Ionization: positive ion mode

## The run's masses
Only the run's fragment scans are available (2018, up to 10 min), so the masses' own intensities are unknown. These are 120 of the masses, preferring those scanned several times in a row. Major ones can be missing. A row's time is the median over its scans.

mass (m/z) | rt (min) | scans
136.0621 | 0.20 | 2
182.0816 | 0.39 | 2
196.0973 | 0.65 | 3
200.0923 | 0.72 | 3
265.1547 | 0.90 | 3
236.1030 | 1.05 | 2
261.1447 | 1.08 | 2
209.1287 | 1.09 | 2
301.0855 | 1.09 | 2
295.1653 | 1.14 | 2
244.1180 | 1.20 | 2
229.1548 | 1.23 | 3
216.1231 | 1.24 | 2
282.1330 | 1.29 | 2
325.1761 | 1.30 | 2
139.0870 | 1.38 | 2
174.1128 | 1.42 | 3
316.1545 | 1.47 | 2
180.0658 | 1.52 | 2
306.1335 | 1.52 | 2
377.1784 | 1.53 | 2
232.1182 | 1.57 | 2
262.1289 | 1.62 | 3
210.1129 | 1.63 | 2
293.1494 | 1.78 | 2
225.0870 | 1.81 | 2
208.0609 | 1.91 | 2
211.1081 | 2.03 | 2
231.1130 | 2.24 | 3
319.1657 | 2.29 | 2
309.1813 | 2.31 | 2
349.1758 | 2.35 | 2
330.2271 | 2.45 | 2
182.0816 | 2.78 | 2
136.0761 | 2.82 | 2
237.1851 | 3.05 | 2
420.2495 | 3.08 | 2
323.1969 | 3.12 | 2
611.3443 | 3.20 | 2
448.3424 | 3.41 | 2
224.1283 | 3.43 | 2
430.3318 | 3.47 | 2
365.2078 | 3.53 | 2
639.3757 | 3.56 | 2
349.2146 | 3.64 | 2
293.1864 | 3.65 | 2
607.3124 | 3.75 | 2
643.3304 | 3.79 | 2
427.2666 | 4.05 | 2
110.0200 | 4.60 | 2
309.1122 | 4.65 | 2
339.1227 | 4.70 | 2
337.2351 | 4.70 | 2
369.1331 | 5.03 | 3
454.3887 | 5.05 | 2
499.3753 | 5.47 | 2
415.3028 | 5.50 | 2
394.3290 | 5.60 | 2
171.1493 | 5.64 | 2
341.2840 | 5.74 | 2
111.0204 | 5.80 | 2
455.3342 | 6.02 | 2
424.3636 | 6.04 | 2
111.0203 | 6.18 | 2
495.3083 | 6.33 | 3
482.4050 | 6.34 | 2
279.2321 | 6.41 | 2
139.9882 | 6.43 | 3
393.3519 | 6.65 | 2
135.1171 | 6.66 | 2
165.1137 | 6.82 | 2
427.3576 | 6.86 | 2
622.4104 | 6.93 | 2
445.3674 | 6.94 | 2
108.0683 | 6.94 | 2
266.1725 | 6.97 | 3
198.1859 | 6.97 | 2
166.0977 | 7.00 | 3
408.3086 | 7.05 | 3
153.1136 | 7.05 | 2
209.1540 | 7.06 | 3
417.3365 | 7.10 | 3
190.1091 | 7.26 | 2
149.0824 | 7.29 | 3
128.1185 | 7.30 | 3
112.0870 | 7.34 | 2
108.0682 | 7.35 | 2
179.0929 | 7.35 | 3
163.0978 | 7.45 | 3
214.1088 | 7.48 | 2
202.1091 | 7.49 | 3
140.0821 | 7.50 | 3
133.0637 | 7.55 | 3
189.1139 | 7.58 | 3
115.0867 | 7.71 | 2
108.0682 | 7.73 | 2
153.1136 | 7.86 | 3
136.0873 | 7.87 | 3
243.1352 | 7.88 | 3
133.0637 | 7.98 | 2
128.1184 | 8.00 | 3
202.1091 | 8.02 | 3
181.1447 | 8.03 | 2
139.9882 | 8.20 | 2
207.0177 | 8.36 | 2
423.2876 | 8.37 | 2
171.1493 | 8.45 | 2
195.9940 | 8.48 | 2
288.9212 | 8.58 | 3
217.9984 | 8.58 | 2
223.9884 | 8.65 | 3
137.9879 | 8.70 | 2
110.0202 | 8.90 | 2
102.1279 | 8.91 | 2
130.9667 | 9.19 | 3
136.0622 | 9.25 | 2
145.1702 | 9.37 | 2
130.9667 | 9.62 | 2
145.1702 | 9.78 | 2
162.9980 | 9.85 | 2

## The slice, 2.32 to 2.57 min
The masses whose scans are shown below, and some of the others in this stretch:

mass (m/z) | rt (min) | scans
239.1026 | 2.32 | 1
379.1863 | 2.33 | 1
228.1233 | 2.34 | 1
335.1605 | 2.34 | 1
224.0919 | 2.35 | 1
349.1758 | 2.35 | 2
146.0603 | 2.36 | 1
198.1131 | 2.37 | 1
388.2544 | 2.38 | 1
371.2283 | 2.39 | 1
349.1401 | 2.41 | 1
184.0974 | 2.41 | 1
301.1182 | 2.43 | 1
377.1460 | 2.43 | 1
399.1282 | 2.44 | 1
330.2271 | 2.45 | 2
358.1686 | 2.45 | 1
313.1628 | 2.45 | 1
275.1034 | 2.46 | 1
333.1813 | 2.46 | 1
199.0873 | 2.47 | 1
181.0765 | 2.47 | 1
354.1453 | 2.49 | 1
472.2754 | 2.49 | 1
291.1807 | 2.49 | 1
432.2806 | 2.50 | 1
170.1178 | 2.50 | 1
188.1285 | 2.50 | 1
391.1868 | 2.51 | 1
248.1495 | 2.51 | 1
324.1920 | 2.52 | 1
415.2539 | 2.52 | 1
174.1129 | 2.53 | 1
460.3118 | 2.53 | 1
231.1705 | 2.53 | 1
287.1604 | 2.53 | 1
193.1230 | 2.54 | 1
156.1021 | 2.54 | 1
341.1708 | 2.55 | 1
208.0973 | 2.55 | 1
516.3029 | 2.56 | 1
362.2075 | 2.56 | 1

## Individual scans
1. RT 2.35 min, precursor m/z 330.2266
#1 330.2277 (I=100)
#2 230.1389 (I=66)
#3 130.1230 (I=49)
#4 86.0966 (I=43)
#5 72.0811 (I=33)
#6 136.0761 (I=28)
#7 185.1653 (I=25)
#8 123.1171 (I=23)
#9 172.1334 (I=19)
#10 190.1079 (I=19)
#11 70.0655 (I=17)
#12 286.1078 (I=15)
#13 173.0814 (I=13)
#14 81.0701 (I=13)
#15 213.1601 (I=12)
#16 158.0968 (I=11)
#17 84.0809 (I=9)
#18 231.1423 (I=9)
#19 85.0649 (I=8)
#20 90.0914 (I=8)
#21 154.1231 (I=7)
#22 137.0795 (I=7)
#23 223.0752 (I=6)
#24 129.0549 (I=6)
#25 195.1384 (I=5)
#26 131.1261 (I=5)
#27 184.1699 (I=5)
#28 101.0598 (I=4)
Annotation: Ion C17H32NO5+, likely [M+H]+ of C17H31NO5; structure open. This scan alone may not settle the call. Estimated probability 0.84.
Annotated peaks:
70.0655 = C4H8N+
72.0811 = C4H10N+
81.0701 = C6H9+
84.0809 = C5H10N+
85.0649 = C5H9O+
86.0966 = C5H12N+
90.0914 = C4H12NO+
101.0598 = C5H9O2+
123.1171 = C9H15+
129.0549 = C6H9O3+
130.1230 = C7H16NO+
136.0761 = C8H10NO+
154.1231 = C9H16NO+
158.0968 = C11H12N+
172.1334 = C9H18NO2+
173.0814 = C8H13O4+
184.1699 = C11H22NO+
190.1079 = C8H16NO4+
195.1384 = C12H19O2+
230.1389 = C11H20NO4+
330.2277 = C17H32NO5+ precursor

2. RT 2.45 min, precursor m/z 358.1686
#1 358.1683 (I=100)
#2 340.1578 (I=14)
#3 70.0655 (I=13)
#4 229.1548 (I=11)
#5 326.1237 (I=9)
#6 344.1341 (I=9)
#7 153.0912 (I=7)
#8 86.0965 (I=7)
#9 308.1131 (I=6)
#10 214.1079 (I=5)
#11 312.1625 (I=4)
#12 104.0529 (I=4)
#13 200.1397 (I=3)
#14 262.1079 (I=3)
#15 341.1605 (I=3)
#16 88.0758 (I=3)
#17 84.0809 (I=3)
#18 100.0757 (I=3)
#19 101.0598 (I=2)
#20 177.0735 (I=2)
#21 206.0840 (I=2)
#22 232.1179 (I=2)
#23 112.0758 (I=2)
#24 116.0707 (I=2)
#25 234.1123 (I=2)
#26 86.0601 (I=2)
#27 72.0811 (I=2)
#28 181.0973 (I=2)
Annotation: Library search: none. No confident formula. Mass differences fit H2O to 340.1578, CH2O2 to 312.1625. Low-mass fragments fit 116.0707 C5H10NO2+, 112.0758 C6H10NO+, 101.0598 C5H9O2+, 100.0757 C5H10NO+, 88.0758 C4H10NO+, 86.0965 C5H12N+, 86.0601 C4H8NO+, 84.0809 C5H10N+, 72.0811 C4H10N+, 70.0655 C4H8N+. Possible markers: 86.0965 (leucine or isoleucine immonium), 84.0809 (lysine or pipecolate immonium), 70.0655 (proline immonium).

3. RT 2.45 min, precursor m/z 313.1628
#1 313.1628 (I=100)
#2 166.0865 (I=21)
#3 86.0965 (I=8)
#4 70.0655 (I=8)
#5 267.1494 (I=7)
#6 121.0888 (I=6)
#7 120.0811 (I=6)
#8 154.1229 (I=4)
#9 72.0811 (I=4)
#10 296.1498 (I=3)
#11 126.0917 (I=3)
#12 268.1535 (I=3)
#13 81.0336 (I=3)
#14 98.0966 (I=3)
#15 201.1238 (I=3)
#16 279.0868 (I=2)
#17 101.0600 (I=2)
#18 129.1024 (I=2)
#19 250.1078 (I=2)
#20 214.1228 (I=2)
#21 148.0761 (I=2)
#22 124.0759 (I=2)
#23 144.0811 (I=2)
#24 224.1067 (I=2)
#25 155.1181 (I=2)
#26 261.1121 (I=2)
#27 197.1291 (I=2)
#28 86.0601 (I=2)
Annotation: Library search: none. No confident formula. Low-mass fragments fit 155.1181 C8H15N2O+, 154.1229 C9H16NO+, 144.0811 C10H10N+, 129.1024 C6H13N2O+, 126.0917 C7H12NO+, 124.0759 C7H10NO+, 120.0811 C8H10N+, 101.0600 C5H9O2+, 98.0966 C6H12N+, 86.0965 C5H12N+, 86.0601 C4H8NO+, 81.0336 C5H5O+, 72.0811 C4H10N+, 70.0655 C4H8N+. Possible markers: 120.0811 (phenylalanine immonium), 86.0965 (leucine or isoleucine immonium), 70.0655 (proline immonium).

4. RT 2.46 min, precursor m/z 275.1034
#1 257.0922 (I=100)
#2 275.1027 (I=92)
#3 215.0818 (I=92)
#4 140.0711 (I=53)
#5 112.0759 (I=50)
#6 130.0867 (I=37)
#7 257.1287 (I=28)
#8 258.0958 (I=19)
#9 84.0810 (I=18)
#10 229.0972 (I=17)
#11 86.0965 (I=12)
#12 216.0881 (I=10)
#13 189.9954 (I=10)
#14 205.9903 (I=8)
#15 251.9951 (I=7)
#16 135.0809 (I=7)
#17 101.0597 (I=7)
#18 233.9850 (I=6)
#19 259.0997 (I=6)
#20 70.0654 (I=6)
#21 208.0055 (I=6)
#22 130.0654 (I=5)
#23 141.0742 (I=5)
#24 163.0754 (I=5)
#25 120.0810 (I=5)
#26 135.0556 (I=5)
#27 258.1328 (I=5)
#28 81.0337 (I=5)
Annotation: Ion C14H15N2O4+, likely [M+H]+ of C14H14N2O4; structure open. Estimated probability 0.79.
Annotated peaks:
70.0654 = C4H8N+
81.0337 = C5H5O+
84.0810 = C5H10N+
101.0597 = C5H9O2+
112.0759 = C6H10NO+
120.0810 = C8H10N+
130.0654 = C9H8N+
135.0556 = C7H7N2O+
135.0809 = C9H11O+
140.0711 = C7H10NO2+
163.0754 = C10H11O2+
215.0818 = C12H11N2O2+ loss of C2H4O2
229.0972 = C13H13N2O2+ loss of CH2O2
257.0922 = C14H13N2O3+ loss of H2O
275.1027 = C14H15N2O4+ precursor

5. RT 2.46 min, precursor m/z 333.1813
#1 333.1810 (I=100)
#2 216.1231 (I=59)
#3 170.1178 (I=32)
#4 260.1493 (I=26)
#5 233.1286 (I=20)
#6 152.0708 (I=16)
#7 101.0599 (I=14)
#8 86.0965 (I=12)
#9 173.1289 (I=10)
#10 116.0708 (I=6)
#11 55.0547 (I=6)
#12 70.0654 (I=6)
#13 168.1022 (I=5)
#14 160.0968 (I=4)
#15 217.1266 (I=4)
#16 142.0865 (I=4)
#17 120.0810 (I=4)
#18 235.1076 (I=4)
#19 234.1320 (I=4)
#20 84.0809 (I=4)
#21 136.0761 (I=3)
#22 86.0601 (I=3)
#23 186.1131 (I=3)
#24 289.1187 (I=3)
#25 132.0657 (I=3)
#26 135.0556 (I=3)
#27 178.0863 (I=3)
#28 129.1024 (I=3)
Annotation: Ion C18H25N2O4+, likely [M+H]+ of C18H24N2O4; structure open. This scan alone may not settle the call. Estimated probability 0.77.
Annotated peaks:
55.0547 = C4H7+
70.0654 = C4H8N+
84.0809 = C5H10N+
86.0601 = C4H8NO+
86.0965 = C5H12N+
101.0599 = C5H9O2+
116.0708 = C5H10NO2+
120.0810 = C8H10N+
129.1024 = C6H13N2O+
132.0657 = C5H10NO3+
135.0556 = C7H7N2O+
136.0761 = C8H10NO+
142.0865 = C7H12NO2+
152.0708 = C8H10NO2+
160.0968 = C7H14NO3+
168.1022 = C9H14NO2+
170.1178 = C9H16NO2+
173.1289 = C8H17N2O2+
178.0863 = C10H12NO2+
186.1131 = C9H16NO3+
216.1231 = C10H18NO4+
233.1286 = C13H17N2O2+
235.1076 = C12H15N2O3+ loss of C6H10O
289.1187 = C15H17N2O4+ loss of C3H8
333.1810 = C18H25N2O4+ precursor

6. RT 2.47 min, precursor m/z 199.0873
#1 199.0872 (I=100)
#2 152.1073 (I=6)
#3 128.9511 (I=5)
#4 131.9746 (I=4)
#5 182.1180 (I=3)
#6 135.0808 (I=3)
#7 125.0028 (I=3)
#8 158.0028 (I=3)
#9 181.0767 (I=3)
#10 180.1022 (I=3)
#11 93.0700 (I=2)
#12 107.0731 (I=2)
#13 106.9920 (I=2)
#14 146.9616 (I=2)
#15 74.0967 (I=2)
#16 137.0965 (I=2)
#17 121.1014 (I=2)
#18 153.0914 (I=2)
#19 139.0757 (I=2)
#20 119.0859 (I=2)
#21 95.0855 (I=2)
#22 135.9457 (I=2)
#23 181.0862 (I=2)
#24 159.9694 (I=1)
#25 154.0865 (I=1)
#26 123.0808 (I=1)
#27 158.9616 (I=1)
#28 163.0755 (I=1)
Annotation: Tentative composition C12H11N2O+. This spectrum alone may not be enough to confirm it.

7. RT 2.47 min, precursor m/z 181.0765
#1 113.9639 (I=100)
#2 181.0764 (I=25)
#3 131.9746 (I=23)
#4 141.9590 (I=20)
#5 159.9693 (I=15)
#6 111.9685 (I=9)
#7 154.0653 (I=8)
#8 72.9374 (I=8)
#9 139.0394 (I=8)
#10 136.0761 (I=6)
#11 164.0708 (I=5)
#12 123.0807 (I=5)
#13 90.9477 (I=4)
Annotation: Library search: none. No confident formula.

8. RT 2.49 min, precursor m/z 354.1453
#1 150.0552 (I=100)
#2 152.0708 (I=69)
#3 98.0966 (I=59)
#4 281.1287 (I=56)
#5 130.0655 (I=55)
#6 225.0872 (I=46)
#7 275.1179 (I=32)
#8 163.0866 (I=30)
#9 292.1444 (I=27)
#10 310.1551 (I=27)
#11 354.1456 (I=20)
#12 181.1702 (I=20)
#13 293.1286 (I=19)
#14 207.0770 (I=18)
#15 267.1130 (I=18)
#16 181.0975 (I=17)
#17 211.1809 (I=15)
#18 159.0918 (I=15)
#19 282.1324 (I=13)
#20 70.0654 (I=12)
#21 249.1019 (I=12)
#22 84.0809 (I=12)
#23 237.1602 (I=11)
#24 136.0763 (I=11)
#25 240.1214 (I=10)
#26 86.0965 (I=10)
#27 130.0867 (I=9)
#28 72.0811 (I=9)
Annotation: Tentative composition C19H20N3O4+. Estimated probability 0.58.
Annotated peaks:
70.0654 = C4H8N+
72.0811 = C4H10N+
84.0809 = C5H10N+
86.0965 = C5H12N+
98.0966 = C6H12N+
130.0655 = C9H8N+
130.0867 = C6H12NO2+
136.0763 = C8H10NO+
150.0552 = C8H8NO2+
152.0708 = C8H10NO2+
159.0918 = C10H11N2+
163.0866 = C9H11N2O+
181.0975 = C9H13N2O2+
207.0770 = C10H11N2O3+
225.0872 = C10H13N2O4+
249.1019 = C16H13N2O+
267.1130 = C16H15N2O2+ loss of C3H5NO2
275.1179 = C18H15N2O+ loss of CH5NO3
281.1287 = C17H17N2O2+ loss of C2H3NO2
292.1444 = C18H18N3O+ loss of CH2O3
293.1286 = C18H17N2O2+ loss of CH3NO2
310.1551 = C18H20N3O2+ loss of CO2
354.1456 = C19H20N3O4+ precursor
Chance of each structure for C19H19N3O4 [M+H]+:
Cc1ncc(CO)c(C2NC(C(=O)O)Cc3c2[nH]c2ccccc32)c1O, p=0.44
not listed, p=0.56

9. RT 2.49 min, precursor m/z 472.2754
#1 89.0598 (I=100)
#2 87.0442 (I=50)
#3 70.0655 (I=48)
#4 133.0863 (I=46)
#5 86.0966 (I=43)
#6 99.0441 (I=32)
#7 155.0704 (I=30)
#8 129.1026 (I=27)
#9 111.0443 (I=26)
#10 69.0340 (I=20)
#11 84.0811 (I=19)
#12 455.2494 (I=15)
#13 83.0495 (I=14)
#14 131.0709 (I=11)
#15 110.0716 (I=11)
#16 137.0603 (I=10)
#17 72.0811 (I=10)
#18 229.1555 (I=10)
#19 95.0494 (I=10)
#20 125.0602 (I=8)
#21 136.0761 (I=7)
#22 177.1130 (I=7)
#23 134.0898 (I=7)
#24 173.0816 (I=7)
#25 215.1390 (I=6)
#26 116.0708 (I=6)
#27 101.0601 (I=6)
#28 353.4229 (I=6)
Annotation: Ion formula C20H42NO11+; adduct and structure open. Estimated probability 0.97.
Annotated peaks:
69.0340 = C4H5O+
83.0495 = C5H7O+
87.0442 = C4H7O2+
89.0598 = C4H9O2+
95.0494 = C6H7O+
99.0441 = C5H7O2+
101.0601 = C5H9O2+
111.0443 = C6H7O2+
125.0602 = C7H9O2+
131.0709 = C6H11O3+
133.0863 = C6H13O3+
137.0603 = C8H9O2+
155.0704 = C8H11O3+
173.0816 = C8H13O4+
177.1130 = C8H17O4+
455.2494 = C20H39O11+ loss of NH3

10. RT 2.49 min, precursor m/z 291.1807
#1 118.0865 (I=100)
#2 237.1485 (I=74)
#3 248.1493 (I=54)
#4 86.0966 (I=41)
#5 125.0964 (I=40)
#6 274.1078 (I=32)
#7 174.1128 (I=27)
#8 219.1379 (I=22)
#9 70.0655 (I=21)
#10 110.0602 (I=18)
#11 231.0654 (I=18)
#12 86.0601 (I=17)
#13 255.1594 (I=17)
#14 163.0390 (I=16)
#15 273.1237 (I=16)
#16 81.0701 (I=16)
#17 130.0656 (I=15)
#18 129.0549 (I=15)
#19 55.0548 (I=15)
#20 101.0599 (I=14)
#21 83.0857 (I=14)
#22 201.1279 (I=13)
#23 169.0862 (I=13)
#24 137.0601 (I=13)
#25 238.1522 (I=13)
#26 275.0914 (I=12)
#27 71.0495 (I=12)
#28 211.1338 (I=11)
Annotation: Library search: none. No confident formula. Mass differences fit 2 H2O to 255.1594, 3 H2O to 237.1485. Low-mass fragments fit 130.0656 C9H8N+, 129.0549 C6H9O3+, 125.0964 C8H13O+, 118.0865 C5H12NO2+, 110.0602 C6H8NO+, 101.0599 C5H9O2+, 86.0966 C5H12N+, 86.0601 C4H8NO+, 83.0857 C6H11+, 81.0701 C6H9+, 71.0495 C4H7O+, 70.0655 C4H8N+, 55.0548 C4H7+. Possible markers: 130.0656 (indole methylene), 86.0966 (leucine or isoleucine immonium), 70.0655 (proline immonium).

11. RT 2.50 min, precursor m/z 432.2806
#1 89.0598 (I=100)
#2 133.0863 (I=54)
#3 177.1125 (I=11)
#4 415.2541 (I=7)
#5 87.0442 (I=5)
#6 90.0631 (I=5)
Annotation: [M+NH4]+ of C18H38O10, probably Nonaethylene glycol, OCCOCCOCCOCCOCCOCCOCCOCCOCCO. Estimated probability 0.88.
Annotated peaks:
87.0442 = C4H7O2+
89.0598 = C4H9O2+ (piece *CCOCCO)
133.0863 = C6H13O3+ (piece *CCOCCOCCO)
177.1125 = C8H17O4+ (piece *CCOCCOCCOCCO)
415.2541 = C18H39O10+ loss of NH3
Chance of each structure for C18H38O10 [M+NH4]+:
Nonaethylene glycol, OCCOCCOCCOCCOCCOCCOCCOCCOCCO, p=0.88
not listed, p=0.12

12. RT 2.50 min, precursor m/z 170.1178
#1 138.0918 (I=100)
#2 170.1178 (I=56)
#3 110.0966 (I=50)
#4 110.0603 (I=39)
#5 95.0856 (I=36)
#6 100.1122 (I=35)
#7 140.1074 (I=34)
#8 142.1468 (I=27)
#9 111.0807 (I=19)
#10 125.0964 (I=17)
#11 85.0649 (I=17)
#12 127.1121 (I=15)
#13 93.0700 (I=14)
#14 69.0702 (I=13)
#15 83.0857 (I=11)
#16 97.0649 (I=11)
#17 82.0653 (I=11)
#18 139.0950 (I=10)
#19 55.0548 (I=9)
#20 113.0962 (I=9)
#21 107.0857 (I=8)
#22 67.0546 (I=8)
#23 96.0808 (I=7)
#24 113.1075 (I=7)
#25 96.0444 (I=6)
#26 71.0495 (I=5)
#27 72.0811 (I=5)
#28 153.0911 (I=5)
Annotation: Ion formula C9H16NO2+; adduct and structure open. Estimated probability 1.00.
Annotated peaks:
55.0548 = C4H7+
67.0546 = C5H7+
69.0702 = C5H9+
71.0495 = C4H7O+ loss of C5H9NO
72.0811 = C4H10N+ loss of C5H6O2
82.0653 = C5H8N+ loss of C4H8O2
83.0857 = C6H11+ loss of C3H5NO2
85.0649 = C5H9O+ loss of C4H7NO
93.0700 = C7H9+ loss of C2H7NO2
95.0856 = C7H11+ loss of C2H5NO2
96.0444 = C5H6NO+ loss of C4H10O
96.0808 = C6H10N+ loss of C3H6O2
97.0649 = C6H9O+ loss of C3H7NO
100.1122 = C6H14N+ loss of C3H2O2
107.0857 = C8H11+ loss of CH5NO2
110.0603 = C6H8NO+ loss of C3H8O
110.0966 = C7H12N+ loss of C2H4O2
111.0807 = C7H11O+ loss of C2H5NO
113.0962 = C7H13O+ loss of C2H3NO
125.0964 = C8H13O+ loss of CH3NO
127.1121 = C8H15O+ loss of HNCO
138.0918 = C8H12NO+ loss of CH4O
140.1074 = C8H14NO+ loss of CH2O
153.0911 = C9H13O2+ loss of NH3
170.1178 = C9H16NO2+ precursor

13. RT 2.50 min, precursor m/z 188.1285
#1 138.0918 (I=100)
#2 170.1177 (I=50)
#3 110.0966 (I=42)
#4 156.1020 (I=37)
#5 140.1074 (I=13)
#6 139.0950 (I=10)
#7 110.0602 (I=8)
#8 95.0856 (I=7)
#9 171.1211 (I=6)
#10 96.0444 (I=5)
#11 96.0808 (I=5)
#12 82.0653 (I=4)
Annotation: Ion C9H18NO3+, likely [M+H]+ of C9H17NO3; structure open. Estimated probability 0.99.
Annotated peaks:
82.0653 = C5H8N+
95.0856 = C7H11+ loss of C2H7NO3
96.0444 = C5H6NO+
96.0808 = C6H10N+ loss of C3H8O3
110.0602 = C6H8NO+
110.0966 = C7H12N+ loss of C2H6O3
138.0918 = C8H12NO+
140.1074 = C8H14NO+ loss of CH4O2
156.1020 = C8H14NO2+ loss of CH4O
170.1177 = C9H16NO2+ loss of H2O

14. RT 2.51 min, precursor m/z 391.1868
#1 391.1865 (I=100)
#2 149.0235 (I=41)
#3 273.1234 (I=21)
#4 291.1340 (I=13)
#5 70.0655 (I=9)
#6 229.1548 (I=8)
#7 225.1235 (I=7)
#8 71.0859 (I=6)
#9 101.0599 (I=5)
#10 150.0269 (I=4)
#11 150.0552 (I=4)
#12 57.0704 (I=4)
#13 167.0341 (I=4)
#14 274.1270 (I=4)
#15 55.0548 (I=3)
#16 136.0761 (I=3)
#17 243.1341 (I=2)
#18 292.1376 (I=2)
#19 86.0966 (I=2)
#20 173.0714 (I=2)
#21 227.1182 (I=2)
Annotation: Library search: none. Ranked ion formulas (unconfirmed): C20H27N2O6+ 0.73. If C20H27N2O6+: fragments: 291.1340 C15H19N2O4+, 273.1234 C15H17N2O3+, 243.1341 C11H19N2O4+, 229.1548 C11H21N2O3+, 227.1182 C14H15N2O+, 225.1235 C11H17N2O3+, 173.0714 C10H9N2O+, 167.0341 C8H7O4+, 150.0552 C8H8NO2+, 149.0235 C8H5O3+, 136.0761 C8H10NO+, 101.0599 C5H9O2+, 86.0966 C5H12N+, 71.0859 C5H11+, 70.0655 C4H8N+, 57.0704 C4H9+, 55.0548 C4H7+.

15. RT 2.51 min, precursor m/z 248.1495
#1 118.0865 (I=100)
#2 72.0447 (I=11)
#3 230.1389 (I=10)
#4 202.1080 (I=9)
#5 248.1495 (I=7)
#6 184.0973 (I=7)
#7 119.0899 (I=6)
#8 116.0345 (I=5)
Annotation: Ion formula C11H22NO5+; adduct and structure open. Estimated probability 1.00. Likely class: Carboxylic acids and derivatives.
Annotated peaks:
72.0447 = C3H6NO+
116.0345 = C4H6NO3+
118.0865 = C5H12NO2+
184.0973 = C9H14NO3+
202.1080 = C9H16NO4+ loss of C2H6O
230.1389 = C11H20NO4+ loss of H2O
248.1495 = C11H22NO5+ precursor

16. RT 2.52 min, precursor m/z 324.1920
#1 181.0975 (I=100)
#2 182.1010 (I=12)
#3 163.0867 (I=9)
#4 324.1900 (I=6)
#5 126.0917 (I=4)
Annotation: Tentative composition C16H26N3O4+. This ion alone may not settle the call. Estimated probability 0.57.
Annotated peaks:
126.0917 = C7H12NO+
163.0867 = C9H11N2O+
181.0975 = C9H13N2O2+
324.1900 = C16H26N3O4+ precursor

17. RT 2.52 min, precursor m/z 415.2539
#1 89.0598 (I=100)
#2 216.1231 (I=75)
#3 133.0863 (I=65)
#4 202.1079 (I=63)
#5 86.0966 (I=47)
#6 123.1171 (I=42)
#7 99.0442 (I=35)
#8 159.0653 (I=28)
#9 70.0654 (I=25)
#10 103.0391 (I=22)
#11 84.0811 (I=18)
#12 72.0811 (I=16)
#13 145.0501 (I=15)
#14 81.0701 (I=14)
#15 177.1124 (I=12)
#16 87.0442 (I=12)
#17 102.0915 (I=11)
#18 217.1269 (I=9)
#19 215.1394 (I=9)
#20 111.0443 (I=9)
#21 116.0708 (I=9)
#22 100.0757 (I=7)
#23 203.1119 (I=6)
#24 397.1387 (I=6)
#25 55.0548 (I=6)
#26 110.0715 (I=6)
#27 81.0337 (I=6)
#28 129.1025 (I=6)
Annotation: Comes out with scan 11, and together they fit one molecule, C18H38O10, as [M+NH4]+ there and [M+H]+ here. Without that clue: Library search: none. No confident formula. Low-mass fragments fit 145.0501 C6H9O4+, 133.0863 C6H13O3+, 129.1025 C6H13N2O+, 123.1171 C9H15+, 116.0708 C5H10NO2+, 111.0443 C6H7O2+, 110.0715 C5H8N3+, 103.0391 C4H7O3+, 102.0915 C5H12NO+, 100.0757 C5H10NO+, 99.0442 C5H7O2+, 89.0598 C4H9O2+, 87.0442 C4H7O2+, 86.0966 C5H12N+, 84.0811 C5H10N+, 81.0701 C6H9+, 81.0337 C5H5O+, 72.0811 C4H10N+, 70.0654 C4H8N+, 55.0548 C4H7+. Possible markers: 133.0863 (polyethylene glycol unit), 89.0598 (polyethylene glycol unit), 86.0966 (leucine or isoleucine immonium).

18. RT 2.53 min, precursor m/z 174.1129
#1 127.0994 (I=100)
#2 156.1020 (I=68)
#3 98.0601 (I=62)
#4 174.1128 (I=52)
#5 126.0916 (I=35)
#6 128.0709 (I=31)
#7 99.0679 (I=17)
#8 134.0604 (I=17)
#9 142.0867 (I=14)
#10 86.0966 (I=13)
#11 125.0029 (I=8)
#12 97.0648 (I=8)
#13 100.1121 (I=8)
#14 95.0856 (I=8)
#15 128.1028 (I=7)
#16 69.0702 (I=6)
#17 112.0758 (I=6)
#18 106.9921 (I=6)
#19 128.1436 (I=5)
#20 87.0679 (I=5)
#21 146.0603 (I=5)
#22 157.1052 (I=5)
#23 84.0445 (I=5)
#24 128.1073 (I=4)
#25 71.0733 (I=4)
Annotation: Tentative composition C8H16NO3+. Estimated probability 0.84.
Annotated peaks:
69.0702 = C5H9+
84.0445 = C4H6NO+ loss of C4H10O2
86.0966 = C5H12N+ loss of C3H4O3
95.0856 = C7H11+ loss of CH5NO3
97.0648 = C6H9O+ loss of C2H7NO2
98.0601 = C5H8NO+ loss of C3H8O2
100.1121 = C6H14N+ loss of C2H2O3
112.0758 = C6H10NO+ loss of C2H6O2
126.0916 = C7H12NO+ loss of CH4O2
128.0709 = C6H10NO2+ loss of C2H6O
128.1073 = C7H14NO+ loss of CH2O2
142.0867 = C7H12NO2+ loss of CH4O
156.1020 = C8H14NO2+ loss of H2O
174.1128 = C8H16NO3+ precursor

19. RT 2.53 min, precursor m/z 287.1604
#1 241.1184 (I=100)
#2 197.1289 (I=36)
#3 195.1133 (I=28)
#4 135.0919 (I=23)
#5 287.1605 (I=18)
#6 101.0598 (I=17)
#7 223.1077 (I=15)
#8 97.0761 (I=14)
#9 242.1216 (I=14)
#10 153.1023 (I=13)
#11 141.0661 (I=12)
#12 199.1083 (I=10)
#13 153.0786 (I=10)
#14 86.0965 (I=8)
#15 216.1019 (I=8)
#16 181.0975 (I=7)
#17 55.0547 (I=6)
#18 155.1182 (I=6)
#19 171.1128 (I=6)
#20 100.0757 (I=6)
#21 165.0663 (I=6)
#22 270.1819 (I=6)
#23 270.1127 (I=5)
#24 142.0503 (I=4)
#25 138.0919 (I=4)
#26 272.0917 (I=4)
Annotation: Tentative composition C13H23N2O5+. Estimated probability 0.59.
Annotated peaks:
55.0547 = C4H7+
86.0965 = C5H12N+
97.0761 = C5H9N2+
100.0757 = C5H10NO+
101.0598 = C5H9O2+
135.0919 = C8H11N2+
138.0919 = C8H12NO+
141.0661 = C6H9N2O2+
142.0503 = C6H8NO3+
153.1023 = C8H13N2O+
155.1182 = C8H15N2O+
171.1128 = C8H15N2O2+
181.0975 = C9H13N2O2+
195.1133 = C10H15N2O2+ loss of C3H8O3
197.1289 = C10H17N2O2+ loss of C3H6O3
199.1083 = C9H15N2O3+ loss of C4H8O2
216.1019 = C13H14NO2+
223.1077 = C11H15N2O3+
241.1184 = C11H17N2O4+ loss of C2H6O
287.1605 = C13H23N2O5+ precursor

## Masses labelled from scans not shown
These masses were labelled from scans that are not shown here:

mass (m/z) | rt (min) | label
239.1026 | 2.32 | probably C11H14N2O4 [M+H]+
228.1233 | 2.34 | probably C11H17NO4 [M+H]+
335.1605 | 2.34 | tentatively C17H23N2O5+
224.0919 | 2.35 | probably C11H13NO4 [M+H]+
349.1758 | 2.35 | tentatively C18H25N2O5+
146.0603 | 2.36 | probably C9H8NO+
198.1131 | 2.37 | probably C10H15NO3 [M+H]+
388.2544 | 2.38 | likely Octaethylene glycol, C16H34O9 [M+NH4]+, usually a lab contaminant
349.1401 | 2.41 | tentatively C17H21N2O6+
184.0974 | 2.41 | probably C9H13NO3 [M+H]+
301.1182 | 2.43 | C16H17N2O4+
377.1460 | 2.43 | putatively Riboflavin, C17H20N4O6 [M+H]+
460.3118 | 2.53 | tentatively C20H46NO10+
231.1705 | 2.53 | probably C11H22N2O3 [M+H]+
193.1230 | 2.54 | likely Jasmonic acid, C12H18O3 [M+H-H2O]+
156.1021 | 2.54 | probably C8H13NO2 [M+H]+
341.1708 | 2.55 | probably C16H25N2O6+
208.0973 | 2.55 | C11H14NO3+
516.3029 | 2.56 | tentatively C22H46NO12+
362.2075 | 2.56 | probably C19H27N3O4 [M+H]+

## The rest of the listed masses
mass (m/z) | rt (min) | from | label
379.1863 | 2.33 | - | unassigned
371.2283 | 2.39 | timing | probably [M+H]+ of the molecule that gives 388.2544 (likely Octaethylene glycol), usually a lab contaminant
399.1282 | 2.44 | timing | probably [M+Na]+ of the molecule that gives 377.1460 (putatively Riboflavin)
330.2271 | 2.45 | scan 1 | probably C17H31NO5 [M+H]+
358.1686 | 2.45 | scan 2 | unassigned
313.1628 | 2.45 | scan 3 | unassigned
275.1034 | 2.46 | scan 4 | probably C14H14N2O4 [M+H]+
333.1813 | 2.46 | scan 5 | probably C18H24N2O4 [M+H]+
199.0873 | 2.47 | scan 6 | tentatively C12H11N2O+
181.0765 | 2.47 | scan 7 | unassigned
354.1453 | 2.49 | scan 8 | tentatively C19H20N3O4+
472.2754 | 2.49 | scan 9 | C20H42NO11+
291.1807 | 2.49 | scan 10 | unassigned
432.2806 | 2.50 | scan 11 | likely Nonaethylene glycol, C18H38O10 [M+NH4]+, usually a lab contaminant
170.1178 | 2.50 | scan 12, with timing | probably [M+H-H2O]+ of the molecule that gives 188.1285 (C9H17NO3)
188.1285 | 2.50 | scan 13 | probably C9H17NO3 [M+H]+
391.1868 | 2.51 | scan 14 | unassigned
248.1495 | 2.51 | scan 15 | C11H22NO5+
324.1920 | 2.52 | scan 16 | tentatively C16H26N3O4+
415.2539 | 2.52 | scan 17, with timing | probably [M+H]+ of the molecule that gives 432.2806 (likely Nonaethylene glycol), usually a lab contaminant
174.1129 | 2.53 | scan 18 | tentatively C8H16NO3+
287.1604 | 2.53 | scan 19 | tentatively C13H23N2O5+

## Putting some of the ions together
- At 2.38 min, 2 masses probably come from one molecule, likely Octaethylene glycol (C16H34O9), usually a lab contaminant: 388.2544 [M+NH4]+ and 371.2283 [M+H]+.
- At 2.43 min, 2 masses probably come from one molecule, putatively Riboflavin (C17H20N4O6): 377.1460 [M+H]+ and 399.1282 [M+Na]+.
- At 2.50 min, 2 masses probably come from one molecule, likely Nonaethylene glycol (C18H38O10), usually a lab contaminant: 432.2806 [M+NH4]+ and 415.2539 [M+H]+.
- At 2.50 min, 2 masses probably come from one molecule, C9H17NO3: 188.1285 [M+H]+ and 170.1178 [M+H-H2O]+.